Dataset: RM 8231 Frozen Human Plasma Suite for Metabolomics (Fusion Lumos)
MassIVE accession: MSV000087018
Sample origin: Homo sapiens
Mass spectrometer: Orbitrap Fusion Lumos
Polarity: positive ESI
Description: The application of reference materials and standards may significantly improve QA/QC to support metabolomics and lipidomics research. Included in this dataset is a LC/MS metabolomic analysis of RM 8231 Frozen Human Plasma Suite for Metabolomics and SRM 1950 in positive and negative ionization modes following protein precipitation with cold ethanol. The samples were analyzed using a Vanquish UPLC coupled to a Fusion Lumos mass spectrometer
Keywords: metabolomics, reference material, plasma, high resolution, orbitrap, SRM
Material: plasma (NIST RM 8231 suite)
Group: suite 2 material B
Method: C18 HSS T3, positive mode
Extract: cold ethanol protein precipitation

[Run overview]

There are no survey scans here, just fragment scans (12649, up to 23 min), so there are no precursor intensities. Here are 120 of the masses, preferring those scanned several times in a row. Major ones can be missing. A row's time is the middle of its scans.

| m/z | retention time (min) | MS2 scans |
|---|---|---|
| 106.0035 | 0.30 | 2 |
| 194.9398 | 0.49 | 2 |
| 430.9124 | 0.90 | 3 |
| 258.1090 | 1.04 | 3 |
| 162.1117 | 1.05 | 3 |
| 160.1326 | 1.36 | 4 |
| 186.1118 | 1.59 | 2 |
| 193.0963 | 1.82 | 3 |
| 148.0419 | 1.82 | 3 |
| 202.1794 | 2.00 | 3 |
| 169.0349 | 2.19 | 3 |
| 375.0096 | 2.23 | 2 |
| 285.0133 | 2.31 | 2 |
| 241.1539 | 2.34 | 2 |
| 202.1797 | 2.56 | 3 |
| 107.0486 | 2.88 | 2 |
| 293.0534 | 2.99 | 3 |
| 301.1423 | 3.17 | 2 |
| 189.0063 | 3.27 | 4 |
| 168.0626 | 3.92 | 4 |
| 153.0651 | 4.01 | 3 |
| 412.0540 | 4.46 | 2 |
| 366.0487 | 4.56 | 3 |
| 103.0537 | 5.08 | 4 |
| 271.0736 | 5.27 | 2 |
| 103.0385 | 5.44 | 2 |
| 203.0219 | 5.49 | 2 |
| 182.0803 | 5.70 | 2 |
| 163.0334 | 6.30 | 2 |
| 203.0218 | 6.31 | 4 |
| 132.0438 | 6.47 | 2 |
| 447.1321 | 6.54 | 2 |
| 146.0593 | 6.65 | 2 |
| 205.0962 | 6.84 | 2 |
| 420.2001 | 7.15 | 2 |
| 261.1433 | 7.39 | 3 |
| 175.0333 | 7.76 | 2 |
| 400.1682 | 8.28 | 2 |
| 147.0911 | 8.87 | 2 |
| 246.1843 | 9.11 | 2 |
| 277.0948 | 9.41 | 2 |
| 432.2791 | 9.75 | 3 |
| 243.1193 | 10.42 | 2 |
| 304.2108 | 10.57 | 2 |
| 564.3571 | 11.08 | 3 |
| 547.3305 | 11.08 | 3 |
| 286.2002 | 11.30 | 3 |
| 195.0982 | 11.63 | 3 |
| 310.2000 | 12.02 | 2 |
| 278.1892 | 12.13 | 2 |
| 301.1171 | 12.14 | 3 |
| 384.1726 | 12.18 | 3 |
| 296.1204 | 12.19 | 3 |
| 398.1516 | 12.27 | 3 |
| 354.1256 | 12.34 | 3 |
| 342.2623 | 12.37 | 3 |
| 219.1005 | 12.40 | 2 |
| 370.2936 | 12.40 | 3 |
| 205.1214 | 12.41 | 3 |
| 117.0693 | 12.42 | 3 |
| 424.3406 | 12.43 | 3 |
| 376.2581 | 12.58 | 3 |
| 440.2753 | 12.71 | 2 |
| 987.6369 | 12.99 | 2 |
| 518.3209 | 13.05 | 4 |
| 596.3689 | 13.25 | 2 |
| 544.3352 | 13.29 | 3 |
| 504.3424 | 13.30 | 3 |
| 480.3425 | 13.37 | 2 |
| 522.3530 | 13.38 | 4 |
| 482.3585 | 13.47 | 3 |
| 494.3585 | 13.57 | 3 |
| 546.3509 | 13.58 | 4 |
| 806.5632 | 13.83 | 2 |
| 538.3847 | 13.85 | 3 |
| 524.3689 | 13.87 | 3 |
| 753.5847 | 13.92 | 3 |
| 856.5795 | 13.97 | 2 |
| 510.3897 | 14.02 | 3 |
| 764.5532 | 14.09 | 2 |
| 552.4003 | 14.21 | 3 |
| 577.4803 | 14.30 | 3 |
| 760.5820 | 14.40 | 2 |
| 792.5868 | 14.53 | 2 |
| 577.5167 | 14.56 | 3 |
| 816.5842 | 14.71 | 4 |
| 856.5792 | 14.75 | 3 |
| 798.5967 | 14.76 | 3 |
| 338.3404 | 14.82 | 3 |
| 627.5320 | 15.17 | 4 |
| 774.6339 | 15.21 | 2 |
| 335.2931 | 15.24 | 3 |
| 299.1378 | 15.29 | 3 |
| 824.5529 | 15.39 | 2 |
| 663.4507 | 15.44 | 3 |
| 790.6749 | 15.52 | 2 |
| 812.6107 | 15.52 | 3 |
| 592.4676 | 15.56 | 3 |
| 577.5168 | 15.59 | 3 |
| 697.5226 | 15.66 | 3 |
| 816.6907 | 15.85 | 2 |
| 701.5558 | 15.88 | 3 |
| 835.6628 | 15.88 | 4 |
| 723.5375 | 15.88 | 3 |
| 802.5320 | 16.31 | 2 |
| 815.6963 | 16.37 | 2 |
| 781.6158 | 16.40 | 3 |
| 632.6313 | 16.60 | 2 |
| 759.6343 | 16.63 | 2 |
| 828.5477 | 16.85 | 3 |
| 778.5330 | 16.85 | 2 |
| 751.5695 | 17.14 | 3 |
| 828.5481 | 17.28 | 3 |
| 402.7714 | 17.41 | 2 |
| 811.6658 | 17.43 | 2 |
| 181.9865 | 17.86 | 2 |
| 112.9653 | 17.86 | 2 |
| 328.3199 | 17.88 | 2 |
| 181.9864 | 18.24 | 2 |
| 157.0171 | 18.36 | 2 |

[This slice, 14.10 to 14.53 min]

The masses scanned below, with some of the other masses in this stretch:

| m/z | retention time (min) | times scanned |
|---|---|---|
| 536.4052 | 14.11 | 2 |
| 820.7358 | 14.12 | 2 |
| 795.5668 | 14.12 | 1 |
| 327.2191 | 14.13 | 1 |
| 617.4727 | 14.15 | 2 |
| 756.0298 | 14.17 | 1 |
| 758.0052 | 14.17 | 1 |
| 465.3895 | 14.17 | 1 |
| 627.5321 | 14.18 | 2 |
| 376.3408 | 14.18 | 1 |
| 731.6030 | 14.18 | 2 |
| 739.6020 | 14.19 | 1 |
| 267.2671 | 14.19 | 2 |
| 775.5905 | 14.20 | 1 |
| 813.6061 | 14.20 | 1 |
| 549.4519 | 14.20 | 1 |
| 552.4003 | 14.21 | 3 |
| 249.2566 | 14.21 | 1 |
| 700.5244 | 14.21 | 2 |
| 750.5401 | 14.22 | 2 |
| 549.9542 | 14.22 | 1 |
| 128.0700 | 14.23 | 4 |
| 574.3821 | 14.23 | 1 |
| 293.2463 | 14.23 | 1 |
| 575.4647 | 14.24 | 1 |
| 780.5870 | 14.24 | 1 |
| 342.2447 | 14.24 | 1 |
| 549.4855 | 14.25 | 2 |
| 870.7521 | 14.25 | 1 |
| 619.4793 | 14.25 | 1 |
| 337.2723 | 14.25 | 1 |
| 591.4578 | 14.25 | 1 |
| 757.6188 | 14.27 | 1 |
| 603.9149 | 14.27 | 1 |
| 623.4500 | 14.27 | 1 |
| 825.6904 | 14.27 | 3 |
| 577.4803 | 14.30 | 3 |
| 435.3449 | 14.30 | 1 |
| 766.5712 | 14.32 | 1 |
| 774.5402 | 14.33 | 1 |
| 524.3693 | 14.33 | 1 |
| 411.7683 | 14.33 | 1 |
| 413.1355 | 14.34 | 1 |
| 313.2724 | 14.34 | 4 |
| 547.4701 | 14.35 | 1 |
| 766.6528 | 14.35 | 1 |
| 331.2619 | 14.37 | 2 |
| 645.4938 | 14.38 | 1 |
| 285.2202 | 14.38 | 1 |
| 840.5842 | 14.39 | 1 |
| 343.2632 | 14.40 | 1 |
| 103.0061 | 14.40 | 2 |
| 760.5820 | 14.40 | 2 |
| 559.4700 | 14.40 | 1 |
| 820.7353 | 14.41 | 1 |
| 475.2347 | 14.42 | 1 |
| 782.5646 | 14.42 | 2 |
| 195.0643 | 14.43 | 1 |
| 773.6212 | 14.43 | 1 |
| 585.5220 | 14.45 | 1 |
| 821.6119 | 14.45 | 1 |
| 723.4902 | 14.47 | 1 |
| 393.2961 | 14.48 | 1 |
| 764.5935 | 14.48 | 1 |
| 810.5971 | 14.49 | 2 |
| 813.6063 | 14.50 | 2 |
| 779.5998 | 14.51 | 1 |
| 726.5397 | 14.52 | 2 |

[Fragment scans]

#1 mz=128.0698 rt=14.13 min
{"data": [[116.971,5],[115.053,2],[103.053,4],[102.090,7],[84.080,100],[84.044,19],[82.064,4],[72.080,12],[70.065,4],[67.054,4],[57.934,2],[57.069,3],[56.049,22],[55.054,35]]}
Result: Composition C6H10NO2+; not identified further.
Assigned peaks: 55.054 = C4H7+; 56.049 = C3H6N+; 70.065 = C4H8N+; 72.080 = C4H10N+; 84.044 = C4H6NO+; 84.080 = C5H10N+

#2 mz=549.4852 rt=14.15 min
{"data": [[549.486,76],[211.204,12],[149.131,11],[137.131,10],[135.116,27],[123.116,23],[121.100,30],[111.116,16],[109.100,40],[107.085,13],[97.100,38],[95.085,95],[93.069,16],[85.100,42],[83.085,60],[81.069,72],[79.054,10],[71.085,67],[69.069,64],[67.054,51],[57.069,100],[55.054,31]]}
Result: Composition C35H65O4+; not identified further. Likely class: Glycerolipids.
Assigned peaks: 55.054 = C4H7+; 57.069 = C4H9+; 67.054 = C5H7+; 69.069 = C5H9+; 71.085 = C5H11+; 79.054 = C6H7+; 81.069 = C6H9+; 83.085 = C6H11+; 85.100 = C6H13+; 93.069 = C7H9+; 95.085 = C7H11+; 97.100 = C7H13+; 107.085 = C8H11+; 109.100 = C8H13+; 111.116 = C8H15+; 121.100 = C9H13+; 123.116 = C9H15+; 135.116 = C10H15+; 137.131 = C10H17+; 149.131 = C11H17+; 211.204 = C14H27O+; 549.486 = precursor

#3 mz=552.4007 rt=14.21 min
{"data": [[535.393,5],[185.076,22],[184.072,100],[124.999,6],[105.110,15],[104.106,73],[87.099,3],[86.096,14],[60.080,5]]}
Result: [M+H]+ of LPC 20:0, C28H58NO7P (rule-based lipid annotation).
Assigned peaks: 60.080 = C3H10N+; 86.096 = C5H12N+; 104.106 = C5H14NO+; 124.999 = C2H6O4P+; 184.072 = C5H15NO4P+

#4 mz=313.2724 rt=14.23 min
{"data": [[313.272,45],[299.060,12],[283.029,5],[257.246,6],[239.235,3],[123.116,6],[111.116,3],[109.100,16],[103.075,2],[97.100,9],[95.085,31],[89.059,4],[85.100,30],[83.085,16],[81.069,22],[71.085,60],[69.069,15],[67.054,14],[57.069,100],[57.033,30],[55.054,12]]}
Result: Composition C19H37O3+; not identified further. Likely class: Glycerolipids. Possibly formed in the source.
Assigned peaks: 55.054 = C4H7+; 57.033 = C3H5O+; 57.069 = C4H9+; 67.054 = C5H7+; 69.069 = C5H9+; 71.085 = C5H11+; 81.069 = C6H9+; 83.085 = C6H11+; 85.100 = C6H13+; 95.085 = C7H11+; 97.100 = C7H13+; 109.100 = C8H13+; 123.116 = C9H15+; 257.246 = C16H33O2+; 313.272 = precursor

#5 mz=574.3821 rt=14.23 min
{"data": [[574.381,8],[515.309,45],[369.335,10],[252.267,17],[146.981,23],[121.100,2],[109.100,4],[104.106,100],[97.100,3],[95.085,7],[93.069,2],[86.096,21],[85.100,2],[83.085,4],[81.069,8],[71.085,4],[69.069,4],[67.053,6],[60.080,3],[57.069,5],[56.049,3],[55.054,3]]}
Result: Elutes with scan 3, and together they fit one molecule, C28H58NO7P, as [M+H]+ there and [M+Na]+ here. That would make the ion C28H58NNaO7P+.
Assigned peaks: 57.069 = C4H9+; 67.053 = C5H7+; 71.085 = C5H11+; 81.069 = C6H9+; 86.096 = C5H12N+; 95.085 = C7H11+; 104.106 = C5H14NO+; 109.100 = C8H13+; 146.981 = C2H5NaO4P+; 252.267 = C17H34N+; 515.309 = C25H49NaO7P+; 574.381 = precursor

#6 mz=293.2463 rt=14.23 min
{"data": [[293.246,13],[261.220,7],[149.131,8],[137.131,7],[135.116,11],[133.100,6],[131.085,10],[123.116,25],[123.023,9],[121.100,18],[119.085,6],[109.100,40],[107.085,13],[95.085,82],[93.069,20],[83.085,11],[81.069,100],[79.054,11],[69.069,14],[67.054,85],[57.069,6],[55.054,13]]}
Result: Composition C19H33O2+; not identified further. Likely class: Fatty Acyls.
Assigned peaks: 55.054 = C4H7+; 57.069 = C4H9+; 67.054 = C5H7+; 69.069 = C5H9+; 79.054 = C6H7+; 81.069 = C6H9+; 83.085 = C6H11+; 93.069 = C7H9+; 95.085 = C7H11+; 107.085 = C8H11+; 109.100 = C8H13+; 119.085 = C9H11+; 121.100 = C9H13+; 123.116 = C9H15+; 131.085 = C10H11+; 133.100 = C10H13+; 135.116 = C10H15+; 137.131 = C10H17+; 149.131 = C11H17+; 261.220 = C18H29O+; 293.246 = precursor

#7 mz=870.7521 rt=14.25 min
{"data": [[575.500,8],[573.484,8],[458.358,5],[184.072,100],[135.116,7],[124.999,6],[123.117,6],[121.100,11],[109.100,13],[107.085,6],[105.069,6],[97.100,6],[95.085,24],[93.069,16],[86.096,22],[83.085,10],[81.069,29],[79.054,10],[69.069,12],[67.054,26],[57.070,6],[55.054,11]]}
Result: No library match. Formula: undetermined. Low-mass fragments fit 121.100 C9H13+, 109.100 C8H13+, 107.085 C8H11+, 105.069 C8H9+, 97.100 C7H13+, 95.085 C7H11+, 93.069 C7H9+, 86.096 C5H12N+, 83.085 C6H11+, 81.069 C6H9+, 79.054 C6H7+, 69.069 C5H9+, 67.054 C5H7+, 57.070 C4H9+, 55.054 C4H7+.

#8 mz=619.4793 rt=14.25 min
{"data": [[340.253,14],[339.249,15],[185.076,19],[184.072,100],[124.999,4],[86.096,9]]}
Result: sphingomyelin; SM 28:1;O2; C33H67N2O6P; [M+H]+. Only the total of carbons and double bonds is known.
Assigned peaks: 86.096 = C5H12N+; 124.999 = C2H6O4P+; 184.072 = C5H15NO4P+

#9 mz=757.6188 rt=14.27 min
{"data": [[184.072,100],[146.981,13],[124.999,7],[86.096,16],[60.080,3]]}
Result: [M+H]+ of SM 38:2;O2, C43H85N2O6P.
Assigned peaks: 86.096 = C5H12N+; 124.999 = C2H6O4P+; 184.072 = C5H15NO4P+

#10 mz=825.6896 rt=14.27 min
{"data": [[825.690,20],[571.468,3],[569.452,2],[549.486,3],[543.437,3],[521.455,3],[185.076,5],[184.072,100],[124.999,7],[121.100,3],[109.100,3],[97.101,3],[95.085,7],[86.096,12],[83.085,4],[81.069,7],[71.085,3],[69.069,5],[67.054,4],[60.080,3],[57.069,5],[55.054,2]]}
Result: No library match. Formula: undetermined. Low-mass fragments fit 95.085 C7H11+, 86.096 C5H12N+, 81.069 C6H9+, 69.069 C5H9+.

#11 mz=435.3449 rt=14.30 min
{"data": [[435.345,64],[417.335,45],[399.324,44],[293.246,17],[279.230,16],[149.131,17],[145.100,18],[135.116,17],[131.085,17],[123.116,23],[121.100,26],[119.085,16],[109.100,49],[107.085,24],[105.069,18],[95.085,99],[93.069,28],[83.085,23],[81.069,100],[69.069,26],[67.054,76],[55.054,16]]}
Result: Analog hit: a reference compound | CC(=O)OC(C)(C)C1CCC(C)(C2CCC3(C)C2CCC2C4(C)CCC(O)C(C)(C)C4CCC23C)O1 | [M+H]+ | delta -68.0626 | -C5H8. Formula C27H46O4, [M+H]+. Treat the relationship as a lead only.
Assigned peaks: 55.054 = C4H7+; 67.054 = C5H7+; 69.069 = C5H9+; 81.069 = C6H9+; 83.085 = C6H11+; 93.069 = C7H9+; 95.085 = C7H11+; 105.069 = C8H9+; 107.085 = C8H11+; 109.100 = C8H13+; 119.085 = C9H11+; 121.100 = C9H13+; 123.116 = C9H15+; 135.116 = C10H15+; 145.100 = C11H13+; 149.131 = C11H17+; 399.324 = C27H43O2+; 435.345 = precursor

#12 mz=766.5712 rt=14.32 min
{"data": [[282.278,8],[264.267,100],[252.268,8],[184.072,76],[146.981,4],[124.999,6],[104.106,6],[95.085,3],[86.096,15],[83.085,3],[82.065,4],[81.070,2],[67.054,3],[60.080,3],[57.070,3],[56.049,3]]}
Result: Composition C44H81NO7P+; not identified further. Likely class: Glycerophospholipids.
Assigned peaks: 86.096 = C5H12N+; 104.106 = C5H14NO+; 124.999 = C2H6O4P+; 184.072 = C5H15NO4P+; 252.268 = C17H34N+; 264.267 = C18H34N+; 282.278 = C18H36NO+

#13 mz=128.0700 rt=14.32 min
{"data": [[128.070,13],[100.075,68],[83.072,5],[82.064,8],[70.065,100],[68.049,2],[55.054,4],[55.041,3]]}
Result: Composition C6H10NO2+; not identified further.
Chance of each structure for C6H9NO2 [M+H]+: 5,6,7,7a-tetrahydro-3H-pyrrolo[1,2-c][1,3]oxazol-1-one, O=C1OCN2CCCC12 (0.21); other (0.79)
Assigned peaks: 55.054 = C4H7+; 70.065 = C4H8N+; 82.064 = C5H8N+; 100.075 = C5H10NO+; 128.070 = precursor

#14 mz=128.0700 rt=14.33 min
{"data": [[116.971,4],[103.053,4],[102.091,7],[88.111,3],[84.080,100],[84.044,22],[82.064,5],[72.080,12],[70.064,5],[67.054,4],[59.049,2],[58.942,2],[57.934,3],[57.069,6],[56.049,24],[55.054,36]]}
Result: Composition C6H10NO2+; not identified further.
Assigned peaks: 55.054 = C4H7+; 56.049 = C3H6N+; 57.069 = C4H9+; 67.054 = C5H7+; 70.064 = C4H8N+; 72.080 = C4H10N+; 82.064 = C5H8N+; 84.044 = C4H6NO+; 84.080 = C5H10N+

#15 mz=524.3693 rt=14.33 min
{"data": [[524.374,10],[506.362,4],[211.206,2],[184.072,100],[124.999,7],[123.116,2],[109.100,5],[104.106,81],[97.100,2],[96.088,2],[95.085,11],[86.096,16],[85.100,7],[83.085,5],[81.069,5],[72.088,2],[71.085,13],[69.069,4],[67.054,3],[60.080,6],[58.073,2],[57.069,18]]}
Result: Fragments are those of a lysophosphatidylcholine. Mass fits LPC 18:0, C26H54NO7P, as [M+H]+.
Assigned peaks: 57.069 = C4H9+; 60.080 = C3H10N+; 69.069 = C5H9+; 71.085 = C5H11+; 81.069 = C6H9+; 83.085 = C6H11+; 85.100 = C6H13+; 86.096 = C5H12N+; 95.085 = C7H11+; 104.106 = C5H14NO+; 109.100 = C8H13+; 124.999 = C2H6O4P+; 184.072 = C5H15NO4P+

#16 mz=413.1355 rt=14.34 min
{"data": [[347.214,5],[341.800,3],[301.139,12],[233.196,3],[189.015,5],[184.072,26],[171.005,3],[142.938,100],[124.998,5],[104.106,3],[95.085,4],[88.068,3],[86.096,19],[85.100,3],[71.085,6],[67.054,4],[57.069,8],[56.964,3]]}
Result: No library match. Formula: undetermined. Low-mass fragments fit 86.096 C5H12N+, 71.085 C5H11+, 57.069 C4H9+.

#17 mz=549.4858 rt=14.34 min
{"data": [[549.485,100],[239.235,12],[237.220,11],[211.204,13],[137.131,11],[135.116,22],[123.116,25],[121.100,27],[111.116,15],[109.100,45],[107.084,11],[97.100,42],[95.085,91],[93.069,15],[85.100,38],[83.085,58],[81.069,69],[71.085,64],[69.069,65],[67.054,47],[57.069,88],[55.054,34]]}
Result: Ion C35H65O4+, likely [M+H-H2O]+ of C35H66O5; structure open. Likely class: Glycerolipids.
Assigned peaks: 55.054 = C4H7+; 57.069 = C4H9+; 67.054 = C5H7+; 69.069 = C5H9+; 71.085 = C5H11+; 81.069 = C6H9+; 83.085 = C6H11+; 85.100 = C6H13+; 93.069 = C7H9+; 95.085 = C7H11+; 97.100 = C7H13+; 107.084 = C8H11+; 109.100 = C8H13+; 111.116 = C8H15+; 121.100 = C9H13+; 123.116 = C9H15+; 135.116 = C10H15+; 137.131 = C10H17+; 211.204 = C14H27O+; 237.220 = C16H29O+; 239.235 = C16H31O+; 549.485 = precursor

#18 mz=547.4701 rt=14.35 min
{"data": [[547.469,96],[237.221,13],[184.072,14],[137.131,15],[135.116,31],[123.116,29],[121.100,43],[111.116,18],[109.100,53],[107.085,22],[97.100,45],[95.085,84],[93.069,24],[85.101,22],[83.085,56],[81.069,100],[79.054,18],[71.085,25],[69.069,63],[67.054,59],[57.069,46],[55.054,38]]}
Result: Composition C35H63O4+; not identified further. Likely class: Glycerolipids.
Assigned peaks: 55.054 = C4H7+; 57.069 = C4H9+; 67.054 = C5H7+; 69.069 = C5H9+; 71.085 = C5H11+; 79.054 = C6H7+; 81.069 = C6H9+; 83.085 = C6H11+; 85.101 = C6H13+; 93.069 = C7H9+; 95.085 = C7H11+; 97.100 = C7H13+; 107.085 = C8H11+; 109.100 = C8H13+; 111.116 = C8H15+; 121.100 = C9H13+; 123.116 = C9H15+; 135.116 = C10H15+; 137.131 = C10H17+; 547.469 = precursor

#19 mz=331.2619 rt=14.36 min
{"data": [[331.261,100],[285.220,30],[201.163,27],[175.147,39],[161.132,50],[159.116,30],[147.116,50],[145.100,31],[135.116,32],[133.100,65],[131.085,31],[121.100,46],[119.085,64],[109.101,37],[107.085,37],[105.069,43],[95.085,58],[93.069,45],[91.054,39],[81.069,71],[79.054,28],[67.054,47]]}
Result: Ion C22H35O2+, likely [M+H]+ of C22H34O2; structure open.
Assigned peaks: 67.054 = C5H7+; 79.054 = C6H7+; 81.069 = C6H9+; 91.054 = C7H7+; 93.069 = C7H9+; 95.085 = C7H11+; 105.069 = C8H9+; 107.085 = C8H11+; 109.101 = C8H13+; 119.085 = C9H11+; 121.100 = C9H13+; 131.085 = C10H11+; 133.100 = C10H13+; 135.116 = C10H15+; 145.100 = C11H13+; 147.116 = C11H15+; 159.116 = C12H15+; 161.132 = C12H17+; 175.147 = C13H19+; 201.163 = C15H21+; 285.220 = C20H29O+; 331.261 = precursor

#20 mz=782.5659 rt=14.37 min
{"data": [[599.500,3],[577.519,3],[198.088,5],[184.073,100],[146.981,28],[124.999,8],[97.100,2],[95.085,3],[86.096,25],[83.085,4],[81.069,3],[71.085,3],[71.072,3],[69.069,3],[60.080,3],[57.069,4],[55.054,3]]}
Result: Composition C42H82NNaO8P+; not identified further. Likely class: Glycerophospholipids.
Assigned peaks: 86.096 = C5H12N+; 146.981 = C2H5NaO4P+

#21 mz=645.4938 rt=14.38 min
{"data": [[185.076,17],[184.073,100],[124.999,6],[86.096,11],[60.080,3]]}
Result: Fragments are those of a sphingomyelin. Mass fits SM 30:2;O2, C35H69N2O6P, as [M+H]+.
Assigned peaks: 86.096 = C5H12N+; 124.999 = C2H6O4P+; 184.073 = C5H15NO4P+

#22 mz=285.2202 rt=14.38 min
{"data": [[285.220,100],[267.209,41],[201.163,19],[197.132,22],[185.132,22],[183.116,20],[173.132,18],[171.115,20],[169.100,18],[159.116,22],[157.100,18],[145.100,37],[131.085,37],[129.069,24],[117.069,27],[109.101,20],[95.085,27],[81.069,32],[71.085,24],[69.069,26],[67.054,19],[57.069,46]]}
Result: Composition C20H29O+; not identified further.
Assigned peaks: 57.069 = C4H9+; 67.054 = C5H7+; 69.069 = C5H9+; 71.085 = C5H11+; 81.069 = C6H9+; 95.085 = C7H11+; 109.101 = C8H13+; 117.069 = C9H9+; 129.069 = C10H9+; 131.085 = C10H11+; 145.100 = C11H13+; 157.100 = C12H13+; 159.116 = C12H15+; 169.100 = C13H13+; 171.115 = C13H15+; 173.132 = C13H17+; 183.116 = C14H15+; 185.132 = C14H17+; 197.132 = C15H17+; 201.163 = C15H21+; 267.209 = C20H27+; 285.220 = precursor

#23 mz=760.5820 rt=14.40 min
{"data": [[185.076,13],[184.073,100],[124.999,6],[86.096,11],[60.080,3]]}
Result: PC 34:1, C42H82NO8P, [M+H]+; phosphatidylcholine by its class-specific fragments. Only the total of carbons and double bonds is known.
Assigned peaks: 86.096 = C5H12N+; 124.999 = C2H6O4P+; 184.073 = C5H15NO4P+

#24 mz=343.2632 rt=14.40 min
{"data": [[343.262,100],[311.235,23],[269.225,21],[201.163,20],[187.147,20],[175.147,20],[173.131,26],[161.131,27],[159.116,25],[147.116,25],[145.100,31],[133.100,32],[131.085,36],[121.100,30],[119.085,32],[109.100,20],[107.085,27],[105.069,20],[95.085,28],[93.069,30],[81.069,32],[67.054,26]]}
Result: Composition C23H35O2+; not identified further. Likely class: Fatty Acyls.
Assigned peaks: 67.054 = C5H7+; 81.069 = C6H9+; 93.069 = C7H9+; 95.085 = C7H11+; 105.069 = C8H9+; 107.085 = C8H11+; 109.100 = C8H13+; 119.085 = C9H11+; 121.100 = C9H13+; 131.085 = C10H11+; 133.100 = C10H13+; 145.100 = C11H13+; 147.116 = C11H15+; 159.116 = C12H15+; 161.131 = C12H17+; 173.131 = C13H17+; 175.147 = C13H19+; 187.147 = C14H19+; 201.163 = C15H21+; 269.225 = C20H29+; 311.235 = C22H31O+; 343.262 = precursor

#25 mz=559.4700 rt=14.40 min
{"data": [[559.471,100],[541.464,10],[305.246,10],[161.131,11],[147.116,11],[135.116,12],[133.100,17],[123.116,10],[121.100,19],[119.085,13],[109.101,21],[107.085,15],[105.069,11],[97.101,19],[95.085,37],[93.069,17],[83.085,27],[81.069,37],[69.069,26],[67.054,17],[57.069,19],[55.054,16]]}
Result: Ion formula probably C36H63O4+. Another ion of the same compound would help confirm this.
Assigned peaks: 55.054 = C4H7+; 57.069 = C4H9+; 67.054 = C5H7+; 69.069 = C5H9+; 81.069 = C6H9+; 83.085 = C6H11+; 93.069 = C7H9+; 95.085 = C7H11+; 97.101 = C7H13+; 105.069 = C8H9+; 107.085 = C8H11+; 109.101 = C8H13+; 119.085 = C9H11+; 121.100 = C9H13+; 123.116 = C9H15+; 133.100 = C10H13+; 135.116 = C10H15+; 147.116 = C11H15+; 161.131 = C12H17+; 305.246 = C20H33O2+; 559.471 = precursor

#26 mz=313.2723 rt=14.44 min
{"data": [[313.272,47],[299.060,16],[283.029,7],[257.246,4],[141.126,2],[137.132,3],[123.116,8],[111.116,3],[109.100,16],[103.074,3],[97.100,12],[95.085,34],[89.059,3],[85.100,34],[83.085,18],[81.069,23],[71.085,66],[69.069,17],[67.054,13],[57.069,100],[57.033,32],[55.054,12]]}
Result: Composition C19H37O3+; not identified further. Likely class: Glycerolipids.
Assigned peaks: 55.054 = C4H7+; 57.033 = C3H5O+; 57.069 = C4H9+; 67.054 = C5H7+; 69.069 = C5H9+; 71.085 = C5H11+; 81.069 = C6H9+; 83.085 = C6H11+; 85.100 = C6H13+; 95.085 = C7H11+; 97.100 = C7H13+; 109.100 = C8H13+; 123.116 = C9H15+; 257.246 = C16H33O2+; 313.272 = precursor

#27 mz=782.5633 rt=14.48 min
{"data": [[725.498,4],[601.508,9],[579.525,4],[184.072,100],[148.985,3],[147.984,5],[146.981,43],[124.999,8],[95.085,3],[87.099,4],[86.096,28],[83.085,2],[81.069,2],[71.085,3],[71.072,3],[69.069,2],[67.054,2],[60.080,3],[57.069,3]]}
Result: Composition C42H82NNaO8P+; not identified further. Likely class: Glycerophospholipids.
Assigned peaks: 86.096 = C5H12N+; 146.981 = C2H5NaO4P+

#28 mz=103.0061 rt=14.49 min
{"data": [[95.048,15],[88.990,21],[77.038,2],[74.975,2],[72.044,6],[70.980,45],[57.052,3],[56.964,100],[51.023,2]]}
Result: Likely calcium adduct ion: CaC2H7O2+.

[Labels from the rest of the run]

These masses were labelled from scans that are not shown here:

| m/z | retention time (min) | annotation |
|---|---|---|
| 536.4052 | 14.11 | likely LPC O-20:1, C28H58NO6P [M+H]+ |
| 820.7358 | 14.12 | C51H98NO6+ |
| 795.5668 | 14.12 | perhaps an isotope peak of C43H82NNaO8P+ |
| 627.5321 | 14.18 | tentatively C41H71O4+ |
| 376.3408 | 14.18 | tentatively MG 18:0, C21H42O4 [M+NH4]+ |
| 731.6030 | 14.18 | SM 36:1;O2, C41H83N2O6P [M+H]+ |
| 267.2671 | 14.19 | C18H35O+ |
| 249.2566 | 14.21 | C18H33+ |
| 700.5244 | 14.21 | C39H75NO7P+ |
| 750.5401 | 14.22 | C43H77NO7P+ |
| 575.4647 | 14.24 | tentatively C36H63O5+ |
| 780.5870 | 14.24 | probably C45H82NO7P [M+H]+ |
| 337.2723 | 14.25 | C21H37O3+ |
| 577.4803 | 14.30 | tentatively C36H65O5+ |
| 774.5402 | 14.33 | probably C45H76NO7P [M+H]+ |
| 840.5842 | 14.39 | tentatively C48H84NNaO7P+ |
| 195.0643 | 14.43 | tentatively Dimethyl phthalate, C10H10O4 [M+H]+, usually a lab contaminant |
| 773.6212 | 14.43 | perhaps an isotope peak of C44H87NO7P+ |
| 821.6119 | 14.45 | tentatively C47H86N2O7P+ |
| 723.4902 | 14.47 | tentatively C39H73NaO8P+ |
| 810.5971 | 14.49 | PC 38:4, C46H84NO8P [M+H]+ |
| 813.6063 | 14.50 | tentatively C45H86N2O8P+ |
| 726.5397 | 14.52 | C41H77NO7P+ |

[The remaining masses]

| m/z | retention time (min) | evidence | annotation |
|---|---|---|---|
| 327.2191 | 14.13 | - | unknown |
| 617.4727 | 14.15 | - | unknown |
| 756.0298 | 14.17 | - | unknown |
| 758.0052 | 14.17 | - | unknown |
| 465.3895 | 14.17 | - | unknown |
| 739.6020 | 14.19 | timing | probably [2M+Na]+ of the molecule that gives 376.3408 (tentatively MG 18:0) |
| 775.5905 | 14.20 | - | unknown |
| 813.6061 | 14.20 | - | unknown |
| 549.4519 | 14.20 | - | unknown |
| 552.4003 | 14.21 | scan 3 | LPC 20:0, C28H58NO7P [M+H]+ |
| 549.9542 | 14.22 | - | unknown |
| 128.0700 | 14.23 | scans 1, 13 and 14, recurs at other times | C6H10NO2+ (perhaps background, or a peak's tail) |
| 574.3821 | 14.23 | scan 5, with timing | probably [M+Na]+ of the molecule that gives 552.4003 (LPC 20:0) |
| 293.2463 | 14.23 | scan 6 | C19H33O2+ |
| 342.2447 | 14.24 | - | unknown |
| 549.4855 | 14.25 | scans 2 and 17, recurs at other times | probably C35H66O5 [M+H-H2O]+ (perhaps background, or a peak's tail) |
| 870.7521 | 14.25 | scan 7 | unknown |
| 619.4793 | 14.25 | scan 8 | SM 28:1;O2, C33H67N2O6P [M+H]+ |
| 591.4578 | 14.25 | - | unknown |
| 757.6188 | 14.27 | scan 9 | SM 38:2;O2, C43H85N2O6P [M+H]+ |
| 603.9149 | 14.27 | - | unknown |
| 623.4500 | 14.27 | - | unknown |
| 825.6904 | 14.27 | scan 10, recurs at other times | unknown (perhaps background, or a peak's tail) |
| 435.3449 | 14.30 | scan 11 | probably C27H46O4 [M+H]+ |
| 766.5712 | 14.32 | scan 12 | C44H81NO7P+ |
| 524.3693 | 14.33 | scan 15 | LPC 18:0, C26H54NO7P [M+H]+ |
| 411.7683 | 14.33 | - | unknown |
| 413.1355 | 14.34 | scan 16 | unknown |
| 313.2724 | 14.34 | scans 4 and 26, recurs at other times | C19H37O3+ (perhaps background, or a peak's tail) |
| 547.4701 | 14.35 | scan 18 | C35H63O4+ |
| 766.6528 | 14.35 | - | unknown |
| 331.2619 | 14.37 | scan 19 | probably C22H34O2 [M+H]+ |
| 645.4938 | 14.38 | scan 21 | SM 30:2;O2, C35H69N2O6P [M+H]+ |
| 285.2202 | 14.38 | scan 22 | C20H29O+ |
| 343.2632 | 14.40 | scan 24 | C23H35O2+ |
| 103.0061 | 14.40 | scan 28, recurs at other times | probably a calcium adduct ion (perhaps background, or a peak's tail) |
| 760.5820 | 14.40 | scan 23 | PC 34:1, C42H82NO8P [M+H]+ |
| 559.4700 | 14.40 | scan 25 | tentatively C36H63O4+ |
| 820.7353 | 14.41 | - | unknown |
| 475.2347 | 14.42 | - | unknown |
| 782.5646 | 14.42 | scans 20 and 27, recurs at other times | C42H82NNaO8P+ (perhaps background, or a peak's tail) |
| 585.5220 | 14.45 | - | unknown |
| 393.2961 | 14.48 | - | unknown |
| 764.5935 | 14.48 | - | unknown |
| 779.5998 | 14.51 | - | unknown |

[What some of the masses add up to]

- At 14.18 min, 2 masses probably come from one molecule, tentatively MG 18:0 (C21H42O4): 376.3408 [M+NH4]+ and 739.6020 [2M+Na]+.
- At 14.21 min, 2 masses probably come from one molecule, LPC 20:0 (C28H58NO7P): 552.4003 [M+H]+ and 574.3821 [M+Na]+.